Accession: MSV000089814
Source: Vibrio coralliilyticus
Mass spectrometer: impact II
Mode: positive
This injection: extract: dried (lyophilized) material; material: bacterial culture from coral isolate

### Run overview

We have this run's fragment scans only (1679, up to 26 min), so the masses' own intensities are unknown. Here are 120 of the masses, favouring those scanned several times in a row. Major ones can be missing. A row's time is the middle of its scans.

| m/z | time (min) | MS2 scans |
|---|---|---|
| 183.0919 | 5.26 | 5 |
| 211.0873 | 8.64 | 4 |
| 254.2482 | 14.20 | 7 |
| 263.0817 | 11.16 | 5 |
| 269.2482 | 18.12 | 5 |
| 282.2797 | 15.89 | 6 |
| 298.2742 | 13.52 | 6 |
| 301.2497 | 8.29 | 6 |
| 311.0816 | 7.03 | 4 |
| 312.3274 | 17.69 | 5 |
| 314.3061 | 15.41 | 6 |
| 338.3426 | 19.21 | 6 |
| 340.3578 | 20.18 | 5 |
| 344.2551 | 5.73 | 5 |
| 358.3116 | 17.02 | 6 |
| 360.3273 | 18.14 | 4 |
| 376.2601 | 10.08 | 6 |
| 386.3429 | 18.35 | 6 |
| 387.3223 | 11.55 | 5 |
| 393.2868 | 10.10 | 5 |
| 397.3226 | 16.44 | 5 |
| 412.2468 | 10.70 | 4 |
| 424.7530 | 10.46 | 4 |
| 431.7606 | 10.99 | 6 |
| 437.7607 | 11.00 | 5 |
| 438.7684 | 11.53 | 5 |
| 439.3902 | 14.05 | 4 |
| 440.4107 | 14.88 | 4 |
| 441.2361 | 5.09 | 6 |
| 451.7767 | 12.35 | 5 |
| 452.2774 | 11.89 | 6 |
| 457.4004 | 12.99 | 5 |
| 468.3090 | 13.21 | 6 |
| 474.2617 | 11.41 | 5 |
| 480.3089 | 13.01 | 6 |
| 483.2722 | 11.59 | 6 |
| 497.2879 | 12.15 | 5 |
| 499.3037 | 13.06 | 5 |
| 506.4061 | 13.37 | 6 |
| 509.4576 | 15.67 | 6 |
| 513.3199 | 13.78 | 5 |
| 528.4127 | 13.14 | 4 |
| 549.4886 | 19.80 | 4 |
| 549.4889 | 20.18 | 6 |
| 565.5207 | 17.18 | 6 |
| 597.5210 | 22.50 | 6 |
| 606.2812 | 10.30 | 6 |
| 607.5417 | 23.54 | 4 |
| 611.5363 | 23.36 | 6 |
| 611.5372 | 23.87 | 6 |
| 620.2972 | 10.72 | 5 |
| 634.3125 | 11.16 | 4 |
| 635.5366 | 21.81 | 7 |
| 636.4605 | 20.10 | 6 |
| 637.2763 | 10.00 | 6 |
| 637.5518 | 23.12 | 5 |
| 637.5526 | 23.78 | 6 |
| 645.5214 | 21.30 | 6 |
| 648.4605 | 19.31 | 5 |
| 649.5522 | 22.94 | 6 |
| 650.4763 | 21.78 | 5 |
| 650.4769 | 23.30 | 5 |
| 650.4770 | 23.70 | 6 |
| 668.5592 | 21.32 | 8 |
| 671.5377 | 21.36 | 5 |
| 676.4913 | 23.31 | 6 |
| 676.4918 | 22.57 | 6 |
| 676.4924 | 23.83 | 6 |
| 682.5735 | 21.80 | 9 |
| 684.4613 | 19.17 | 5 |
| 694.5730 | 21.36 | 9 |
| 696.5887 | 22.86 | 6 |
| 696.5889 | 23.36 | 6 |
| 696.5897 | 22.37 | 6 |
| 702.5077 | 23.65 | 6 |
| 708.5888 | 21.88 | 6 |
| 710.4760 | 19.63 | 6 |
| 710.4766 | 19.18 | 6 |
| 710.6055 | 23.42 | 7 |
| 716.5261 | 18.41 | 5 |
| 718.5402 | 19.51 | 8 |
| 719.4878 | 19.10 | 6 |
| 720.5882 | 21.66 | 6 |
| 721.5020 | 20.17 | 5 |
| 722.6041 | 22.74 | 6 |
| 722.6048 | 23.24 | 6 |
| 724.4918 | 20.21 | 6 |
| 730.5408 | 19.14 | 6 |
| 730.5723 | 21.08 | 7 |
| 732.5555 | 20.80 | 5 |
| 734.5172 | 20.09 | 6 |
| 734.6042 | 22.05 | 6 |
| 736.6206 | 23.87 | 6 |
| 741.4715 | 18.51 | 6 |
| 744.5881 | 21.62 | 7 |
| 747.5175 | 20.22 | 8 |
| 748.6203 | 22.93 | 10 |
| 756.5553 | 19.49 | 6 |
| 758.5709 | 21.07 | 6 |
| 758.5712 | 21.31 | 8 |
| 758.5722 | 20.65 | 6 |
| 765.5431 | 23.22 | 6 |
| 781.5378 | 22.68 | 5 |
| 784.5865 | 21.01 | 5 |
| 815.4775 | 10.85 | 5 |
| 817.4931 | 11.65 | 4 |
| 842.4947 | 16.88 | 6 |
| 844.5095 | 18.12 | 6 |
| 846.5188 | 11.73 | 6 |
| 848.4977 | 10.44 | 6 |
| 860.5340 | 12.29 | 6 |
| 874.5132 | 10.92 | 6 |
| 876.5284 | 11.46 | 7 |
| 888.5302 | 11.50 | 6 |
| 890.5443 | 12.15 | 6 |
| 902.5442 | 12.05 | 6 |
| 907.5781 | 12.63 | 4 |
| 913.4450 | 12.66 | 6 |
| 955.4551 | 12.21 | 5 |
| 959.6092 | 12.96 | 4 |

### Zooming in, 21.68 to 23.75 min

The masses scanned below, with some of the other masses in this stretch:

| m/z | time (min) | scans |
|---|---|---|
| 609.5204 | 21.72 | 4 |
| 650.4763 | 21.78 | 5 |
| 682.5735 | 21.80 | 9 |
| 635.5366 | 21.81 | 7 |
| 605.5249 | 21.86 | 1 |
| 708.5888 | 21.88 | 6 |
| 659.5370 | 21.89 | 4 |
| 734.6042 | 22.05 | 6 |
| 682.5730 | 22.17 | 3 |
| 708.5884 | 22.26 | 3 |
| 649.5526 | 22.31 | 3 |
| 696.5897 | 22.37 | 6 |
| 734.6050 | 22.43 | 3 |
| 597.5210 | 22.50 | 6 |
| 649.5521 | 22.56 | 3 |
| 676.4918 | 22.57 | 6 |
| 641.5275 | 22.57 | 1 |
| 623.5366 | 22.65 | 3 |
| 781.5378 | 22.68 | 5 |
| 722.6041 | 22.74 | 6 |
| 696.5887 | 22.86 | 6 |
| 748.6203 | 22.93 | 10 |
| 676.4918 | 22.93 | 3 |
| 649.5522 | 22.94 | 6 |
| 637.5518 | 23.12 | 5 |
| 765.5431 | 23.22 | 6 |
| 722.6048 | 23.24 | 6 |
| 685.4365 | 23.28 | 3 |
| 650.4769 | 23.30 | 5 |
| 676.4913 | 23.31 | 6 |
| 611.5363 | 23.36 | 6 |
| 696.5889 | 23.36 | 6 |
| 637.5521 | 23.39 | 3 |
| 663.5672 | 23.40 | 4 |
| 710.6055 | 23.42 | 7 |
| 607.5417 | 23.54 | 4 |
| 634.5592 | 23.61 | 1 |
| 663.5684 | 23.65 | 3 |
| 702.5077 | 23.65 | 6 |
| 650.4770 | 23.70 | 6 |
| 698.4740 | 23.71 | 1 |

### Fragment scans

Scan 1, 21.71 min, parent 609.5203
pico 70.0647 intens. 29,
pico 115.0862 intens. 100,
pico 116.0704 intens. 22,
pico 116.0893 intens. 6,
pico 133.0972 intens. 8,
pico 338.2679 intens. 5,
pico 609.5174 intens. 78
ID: C36H69N2O5+; most likely C36H68N2O5 as [M+H]+. No structure assigned. (p = 0.99). Likely class: Carboxylic acids and derivatives.
Fragment ions:
- m/z 609.5174 C36H69N2O5+ precursor
- m/z 338.2679 C20H36NO3+
- m/z 133.0972 C5H13N2O2+
- m/z 116.0704 C5H10NO2+
- m/z 115.0862 C5H11N2O+
- m/z 70.0647 C4H8N+
Ranked candidates for C36H68N2O5 [M+H]+:
- CCCCCCC=CCCCCCCCC(=O)OC(CCCCCCC)CCCCCCC(=O)NC(CCCN)C(=O)O, p=0.15
- CCCCCC=CCCCCCCCC(=O)OC(CCCCCCCC)CCCCCCC(=O)NC(CCCN)C(=O)O, p=0.04
- CCCCCCC=CCCCCCCCC(=O)OC(CCCCCCCCCCCC)CC(=O)NC(CCCN)C(=O)O (in silico), p=0.04
- CCCCCCC=CCCCCCCCC(=O)OC(CCCCCCCC)CCCCCC(=O)NC(CCCN)C(=O)O (in silico), p=0.03
- none of these, p=0.74

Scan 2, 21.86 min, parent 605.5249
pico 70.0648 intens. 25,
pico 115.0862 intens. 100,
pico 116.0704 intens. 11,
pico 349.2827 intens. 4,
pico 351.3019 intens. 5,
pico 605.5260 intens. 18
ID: Ion formula probably C37H69N2O4+. Another ion of the same compound would help confirm this. (p = 0.84).
Fragment ions:
- m/z 605.5260 C37H69N2O4+ precursor
- m/z 351.3019 C21H39N2O2+
- m/z 116.0704 C5H10NO2+
- m/z 115.0862 C5H11N2O+
- m/z 70.0648 C4H8N+

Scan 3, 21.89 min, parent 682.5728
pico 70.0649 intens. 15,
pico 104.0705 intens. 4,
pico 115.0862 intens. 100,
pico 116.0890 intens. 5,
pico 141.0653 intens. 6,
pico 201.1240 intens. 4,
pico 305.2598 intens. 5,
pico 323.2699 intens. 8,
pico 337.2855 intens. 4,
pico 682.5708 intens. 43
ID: Small ions: 141.0653 C6H9N2O2+, 115.0862 C5H11N2O+, 70.0649 C4H8N+.

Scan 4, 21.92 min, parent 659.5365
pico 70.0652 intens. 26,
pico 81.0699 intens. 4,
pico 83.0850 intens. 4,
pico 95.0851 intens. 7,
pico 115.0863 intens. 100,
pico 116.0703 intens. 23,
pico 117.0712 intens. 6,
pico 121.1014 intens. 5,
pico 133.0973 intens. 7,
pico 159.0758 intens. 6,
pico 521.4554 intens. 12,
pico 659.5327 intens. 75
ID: Tentatively CCC=CCC=CCC=CCC=CCCCCCCCCCCC(=O)OC(CCCC)CCCCCC(=O)NC(CCCN)C(=O)O or a related isomer (C40H70N2O5, [M+H]+). (p = 0.51).
Fragment ions:
- m/z 659.5327 C40H71N2O5+ precursor
- m/z 521.4554 C33H61O4+
- m/z 159.0758 C6H11N2O3+
- m/z 133.0973 C5H13N2O2+
- m/z 121.1014 C9H13+
- m/z 116.0703 C5H10NO2+
- m/z 115.0863 C5H11N2O+
- m/z 95.0851 C7H11+
- m/z 83.0850 C6H11+
- m/z 81.0699 C6H9+
- m/z 70.0652 C4H8N+
Ranked candidates for C40H70N2O5 [M+H]+:
- CCC=CCC=CCC=CCC=CCCCCCCCCCCC(=O)OC(CCCC)CCCCCC(=O)NC(CCCN)C(=O)O, p=0.11
- CCC=CCC=CCC=CCC=CCCC(=O)OC(CCCCCCCCCC)CCCCCCCC(=O)NC(CCCN)C(=O)O, p=0.08
- CCC=CCC=CC(C=CCCCCCC(=O)NC(CCCN)C(=O)O)OC(=O)CCCCCCCC=CCCCCCCCCC, p=0.07
- CCC=CCC=CCC=CCCCCCC(=O)OC(C=CCCCCCCCCC)CCCCCCC(=O)NC(CCCN)C(=O)O, p=0.03
- CCCCC=CCC=CCCCCCCCC(=O)OC(C=CCC=CCCCCC)CCCCCCC(=O)NC(CCCN)C(=O)O, p=0.03
- none of these, p=0.68

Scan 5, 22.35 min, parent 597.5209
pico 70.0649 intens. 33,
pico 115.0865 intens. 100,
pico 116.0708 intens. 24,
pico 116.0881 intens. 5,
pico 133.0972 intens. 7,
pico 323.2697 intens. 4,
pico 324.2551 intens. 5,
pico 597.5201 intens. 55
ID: C35H69N2O5+; most likely C35H68N2O5 as [M+H]+. No structure assigned. (p = 0.99). Likely class: Carboxylic acids and derivatives.
Fragment ions:
- m/z 597.5201 C35H69N2O5+ precursor
- m/z 323.2697 C19H35N2O2+
- m/z 133.0972 C5H13N2O2+
- m/z 116.0708 C5H10NO2+
- m/z 115.0865 C5H11N2O+
- m/z 70.0649 C4H8N+
Ranked candidates for C35H68N2O5 [M+H]+:
- CCCCCCCCCCCCCCCC(=O)OC(CCCCCCCCCCC)CC(=O)NC(CCCN)C(=O)O (in silico), p=0.17
- CCCCCCCCCCCCCCCC(=O)OC(CCCCCC)CCCCCCC(=O)NC(CCCN)C(=O)O, p=0.13
- none of these, p=0.70

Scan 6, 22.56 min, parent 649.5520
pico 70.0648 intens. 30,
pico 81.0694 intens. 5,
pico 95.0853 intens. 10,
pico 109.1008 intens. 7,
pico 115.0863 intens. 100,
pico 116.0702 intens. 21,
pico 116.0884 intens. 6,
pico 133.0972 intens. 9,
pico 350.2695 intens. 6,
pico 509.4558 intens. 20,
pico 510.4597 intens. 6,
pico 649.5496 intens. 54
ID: Tentatively CCCCCCCC=CCC=CCCCCCCCCCCCC(=O)OC(CCC)CCCCCC(=O)NC(CCCN)C(=O)O or a related isomer (C39H72N2O5, [M+H]+). (p = 0.51).
Fragment ions:
- m/z 649.5496 C39H73N2O5+ precursor
- m/z 509.4558 C32H61O4+
- m/z 350.2695 C21H36NO3+
- m/z 133.0972 C5H13N2O2+
- m/z 116.0702 C5H10NO2+
- m/z 115.0863 C5H11N2O+
- m/z 109.1008 C8H13+
- m/z 95.0853 C7H11+
- m/z 81.0694 C6H9+
- m/z 70.0648 C4H8N+

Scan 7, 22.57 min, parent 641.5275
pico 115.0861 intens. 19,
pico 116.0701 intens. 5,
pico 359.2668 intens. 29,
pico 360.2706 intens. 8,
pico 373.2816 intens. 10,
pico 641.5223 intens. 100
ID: Small ions: 116.0701 C5H10NO2+, 115.0861 C5H11N2O+.

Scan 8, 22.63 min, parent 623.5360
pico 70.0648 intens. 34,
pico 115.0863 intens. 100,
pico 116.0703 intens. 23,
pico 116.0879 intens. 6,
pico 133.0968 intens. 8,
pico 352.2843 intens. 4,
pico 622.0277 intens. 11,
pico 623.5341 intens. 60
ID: C37H71N2O5+; most likely C37H70N2O5 as [M+H]+. No structure assigned. (p = 0.98). Likely class: Carboxylic acids and derivatives.
Fragment ions:
- m/z 623.5341 C37H71N2O5+ precursor
- m/z 352.2843 C21H38NO3+
- m/z 133.0968 C5H13N2O2+
- m/z 116.0703 C5H10NO2+
- m/z 115.0863 C5H11N2O+
- m/z 70.0648 C4H8N+
Ranked candidates for C37H70N2O5 [M+H]+:
- CCCCCCC=CCCCCCCCC(=O)OC(CCCCCCCCCCCCC)CC(=O)NC(CCCN)C(=O)O (in silico), p=0.12
- CCCCCCC=CCCCCCCCC(=O)OC(CCCCCCCC)CCCCCCC(=O)NC(CCCN)C(=O)O, p=0.10
- CCCCCCC=CCCCCCCCC(=O)OC(CCCCCCC)CCCCCCCC(=O)NC(CCCN)C(=O)O (in silico), p=0.03
- none of these, p=0.75

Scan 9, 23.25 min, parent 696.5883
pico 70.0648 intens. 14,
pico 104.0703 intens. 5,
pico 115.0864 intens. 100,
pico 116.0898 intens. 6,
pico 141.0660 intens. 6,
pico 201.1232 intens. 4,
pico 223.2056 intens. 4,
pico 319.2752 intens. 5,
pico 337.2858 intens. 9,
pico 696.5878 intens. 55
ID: Ion formula probably C40H78N3O6+. (p = 0.64).
Fragment ions:
- m/z 696.5878 C40H78N3O6+ precursor
- m/z 337.2858 C20H37N2O2+
- m/z 319.2752 C20H35N2O+
- m/z 223.2056 C15H27O+
- m/z 201.1232 C9H17N2O3+
- m/z 141.0660 C6H9N2O2+
- m/z 115.0864 C5H11N2O+
- m/z 104.0703 C4H10NO2+
- m/z 70.0648 C4H8N+

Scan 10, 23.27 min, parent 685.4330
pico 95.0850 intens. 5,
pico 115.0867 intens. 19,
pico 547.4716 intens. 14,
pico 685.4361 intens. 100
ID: Ion formula probably C42H63NaO4P+. Another ion of the same compound would help confirm this.

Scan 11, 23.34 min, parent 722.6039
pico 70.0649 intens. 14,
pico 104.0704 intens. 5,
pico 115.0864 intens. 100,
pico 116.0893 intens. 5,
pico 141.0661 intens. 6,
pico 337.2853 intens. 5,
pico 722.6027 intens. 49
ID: Small ions: 141.0661 C6H9N2O2+, 115.0864 C5H11N2O+, 70.0649 C4H8N+.

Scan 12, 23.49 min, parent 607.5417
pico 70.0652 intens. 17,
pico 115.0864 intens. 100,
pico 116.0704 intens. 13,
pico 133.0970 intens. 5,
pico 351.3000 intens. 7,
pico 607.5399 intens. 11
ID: Composition C37H71N2O4+; not identified further. Another ion of the same compound would help confirm this. (p = 0.95).
Fragment ions:
- m/z 607.5399 C37H71N2O4+ precursor
- m/z 351.3000 C21H39N2O2+
- m/z 133.0970 C5H13N2O2+
- m/z 116.0704 C5H10NO2+
- m/z 115.0864 C5H11N2O+
- m/z 70.0652 C4H8N+

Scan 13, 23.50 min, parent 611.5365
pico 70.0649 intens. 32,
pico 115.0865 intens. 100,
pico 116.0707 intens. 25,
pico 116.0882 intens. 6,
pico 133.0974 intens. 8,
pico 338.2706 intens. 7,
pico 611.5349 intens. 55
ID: C36H71N2O5+; most likely C36H70N2O5 as [M+H]+. No structure assigned. (p = 1.00). Likely class: Carboxylic acids and derivatives.
Fragment ions:
- m/z 611.5349 C36H71N2O5+ precursor
- m/z 133.0974 C5H13N2O2+
- m/z 116.0707 C5H10NO2+
- m/z 115.0865 C5H11N2O+
- m/z 70.0649 C4H8N+
Ranked candidates for C36H70N2O5 [M+H]+:
- CCCCCCCCCCCCCCCC(=O)OC(CCCCCCC)CCCCCCC(=O)NC(CCCN)C(=O)O, p=0.09
- CCCCCCCCCCCCCCCC(=O)OC(CCCCCCCCCCCC)CC(=O)NC(CCCN)C(=O)O (in silico), p=0.06
- none of these, p=0.85

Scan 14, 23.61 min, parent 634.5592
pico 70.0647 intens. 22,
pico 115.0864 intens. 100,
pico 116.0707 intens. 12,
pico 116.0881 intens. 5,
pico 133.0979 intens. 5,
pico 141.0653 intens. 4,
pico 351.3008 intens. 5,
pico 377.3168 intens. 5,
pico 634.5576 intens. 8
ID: Small ions: 116.0707 C5H10NO2+, 115.0864 C5H11N2O+, 70.0647 C4H8N+.

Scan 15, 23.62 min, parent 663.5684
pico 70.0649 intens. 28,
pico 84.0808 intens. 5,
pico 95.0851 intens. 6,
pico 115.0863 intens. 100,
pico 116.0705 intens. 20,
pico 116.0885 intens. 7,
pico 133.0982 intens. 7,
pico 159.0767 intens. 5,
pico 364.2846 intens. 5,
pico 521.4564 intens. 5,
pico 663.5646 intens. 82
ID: C40H75N2O5+; most likely C40H74N2O5 as [M+H]+. No structure assigned. (p = 0.95).
Fragment ions:
- m/z 663.5646 C40H75N2O5+ precursor
- m/z 521.4564 C33H61O4+
- m/z 364.2846 C22H38NO3+
- m/z 159.0767 C6H11N2O3+
- m/z 116.0705 C5H10NO2+
- m/z 115.0863 C5H11N2O+
- m/z 95.0851 C7H11+
- m/z 84.0808 C5H10N+
- m/z 70.0649 C4H8N+
Ranked candidates for C40H74N2O5 [M+H]+:
- CCCCCCCC=CCCCCCCCC(=O)OC(C=CCCCCCCCC)CCCCCCC(=O)NC(CCCN)C(=O)O, p=0.08
- CCCCCC=CCC=CCCCCCCCC(=O)OC(CCCCCCCC)CCCCCCCC(=O)NC(CCCN)C(=O)O, p=0.04
- CCCCCC=CCC=CCCCCCCCCCCCC(=O)OC(CCCCCC)CCCCCC(=O)NC(CCCN)C(=O)O, p=0.03
- none of these, p=0.85

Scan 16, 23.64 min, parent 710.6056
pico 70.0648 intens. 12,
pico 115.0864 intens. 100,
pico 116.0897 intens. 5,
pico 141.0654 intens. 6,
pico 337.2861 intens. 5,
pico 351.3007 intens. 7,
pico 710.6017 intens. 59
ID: Composition C41H80N3O6+; not identified further. (p = 0.91).
Fragment ions:
- m/z 710.6017 C41H80N3O6+ precursor
- m/z 351.3007 C21H39N2O2+
- m/z 337.2861 C20H37N2O2+
- m/z 141.0654 C6H9N2O2+
- m/z 115.0864 C5H11N2O+
- m/z 70.0648 C4H8N+

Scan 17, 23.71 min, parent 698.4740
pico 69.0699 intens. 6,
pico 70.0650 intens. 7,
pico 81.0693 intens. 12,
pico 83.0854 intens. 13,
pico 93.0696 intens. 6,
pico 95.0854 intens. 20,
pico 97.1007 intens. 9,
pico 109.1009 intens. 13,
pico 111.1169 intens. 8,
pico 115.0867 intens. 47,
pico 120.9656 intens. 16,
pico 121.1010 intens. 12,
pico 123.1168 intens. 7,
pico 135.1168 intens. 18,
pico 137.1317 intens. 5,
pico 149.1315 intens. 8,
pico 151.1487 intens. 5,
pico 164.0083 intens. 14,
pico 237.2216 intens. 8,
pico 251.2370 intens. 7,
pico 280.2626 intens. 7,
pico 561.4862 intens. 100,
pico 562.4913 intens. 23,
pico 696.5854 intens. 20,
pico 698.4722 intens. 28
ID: Lipid PE 31:1 (C36H70NO8P, [M+Na]+); chains and positions are not fixed. Another ion of the same compound would help confirm this. (p = 0.92).
Fragment ions:
- m/z 698.4722 C36H70NNaO8P+ precursor
- m/z 561.4862 C34H66NaO4+
- m/z 280.2626 C18H34NO+
- m/z 251.2370 C17H31O+
- m/z 237.2216 C16H29O+
- m/z 164.0083 C2H8NNaO4P+
- m/z 151.1487 C11H19+
- m/z 149.1315 C11H17+
- m/z 137.1317 C10H17+
- m/z 135.1168 C10H15+
- m/z 123.1168 C9H15+
- m/z 121.1010 C9H13+
- m/z 111.1169 C8H15+
- m/z 109.1009 C8H13+
- m/z 97.1007 C7H13+
- m/z 95.0854 C7H11+
- m/z 93.0696 C7H9+
- m/z 83.0854 C6H11+
- m/z 81.0693 C6H9+
- m/z 70.0650 C4H8N+
- m/z 69.0699 C5H9+

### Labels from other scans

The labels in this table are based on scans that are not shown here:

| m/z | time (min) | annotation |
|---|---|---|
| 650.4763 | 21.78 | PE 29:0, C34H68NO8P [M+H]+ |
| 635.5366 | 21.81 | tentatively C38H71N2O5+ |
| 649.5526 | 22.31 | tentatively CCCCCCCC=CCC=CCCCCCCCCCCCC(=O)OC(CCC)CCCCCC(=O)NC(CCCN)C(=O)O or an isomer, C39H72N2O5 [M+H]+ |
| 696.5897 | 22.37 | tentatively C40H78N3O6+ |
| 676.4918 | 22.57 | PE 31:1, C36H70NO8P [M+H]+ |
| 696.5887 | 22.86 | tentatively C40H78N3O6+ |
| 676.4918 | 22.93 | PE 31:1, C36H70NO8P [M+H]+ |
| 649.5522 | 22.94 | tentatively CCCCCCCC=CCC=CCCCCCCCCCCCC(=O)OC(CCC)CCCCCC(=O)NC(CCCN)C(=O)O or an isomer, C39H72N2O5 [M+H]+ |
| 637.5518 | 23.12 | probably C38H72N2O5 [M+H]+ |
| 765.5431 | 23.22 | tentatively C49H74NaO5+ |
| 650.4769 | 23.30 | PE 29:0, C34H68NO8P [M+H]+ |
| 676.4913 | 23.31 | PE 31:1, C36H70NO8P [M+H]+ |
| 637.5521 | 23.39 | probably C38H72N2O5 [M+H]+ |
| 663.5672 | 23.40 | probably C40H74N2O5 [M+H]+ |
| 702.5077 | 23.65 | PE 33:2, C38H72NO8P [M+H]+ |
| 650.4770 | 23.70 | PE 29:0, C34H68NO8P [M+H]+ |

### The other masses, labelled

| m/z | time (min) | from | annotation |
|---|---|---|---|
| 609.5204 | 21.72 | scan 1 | probably C36H68N2O5 [M+H]+ |
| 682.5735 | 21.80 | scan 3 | no label |
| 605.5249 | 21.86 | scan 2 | tentatively C37H69N2O4+ |
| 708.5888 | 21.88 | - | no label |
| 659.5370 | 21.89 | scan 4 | tentatively CCC=CCC=CCC=CCC=CCCCCCCCCCCC(=O)OC(CCCC)CCCCCC(=O)NC(CCCN)C(=O)O or an isomer, C40H70N2O5 [M+H]+ |
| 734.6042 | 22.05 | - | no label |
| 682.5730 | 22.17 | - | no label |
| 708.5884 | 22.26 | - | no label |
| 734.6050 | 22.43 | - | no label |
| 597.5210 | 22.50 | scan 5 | probably C35H68N2O5 [M+H]+ |
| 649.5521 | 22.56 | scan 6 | tentatively CCCCCCCC=CCC=CCCCCCCCCCCCC(=O)OC(CCC)CCCCCC(=O)NC(CCCN)C(=O)O or an isomer, C39H72N2O5 [M+H]+ |
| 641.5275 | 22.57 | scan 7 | no label |
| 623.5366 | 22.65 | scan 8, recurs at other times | probably C37H70N2O5 [M+H]+ (perhaps background, or a peak's tail) |
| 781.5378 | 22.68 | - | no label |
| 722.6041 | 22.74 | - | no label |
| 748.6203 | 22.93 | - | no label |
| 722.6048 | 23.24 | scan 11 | no label |
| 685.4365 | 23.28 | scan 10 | tentatively C42H63NaO4P+ |
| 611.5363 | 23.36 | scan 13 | probably C36H70N2O5 [M+H]+ |
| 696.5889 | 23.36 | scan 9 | tentatively C40H78N3O6+ |
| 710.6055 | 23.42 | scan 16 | C41H80N3O6+ |
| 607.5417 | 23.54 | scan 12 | probably C37H71N2O4+ |
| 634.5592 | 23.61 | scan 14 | no label |
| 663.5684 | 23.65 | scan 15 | probably C40H74N2O5 [M+H]+ |
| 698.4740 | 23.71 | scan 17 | likely PE 31:1, C36H70NO8P [M+Na]+ |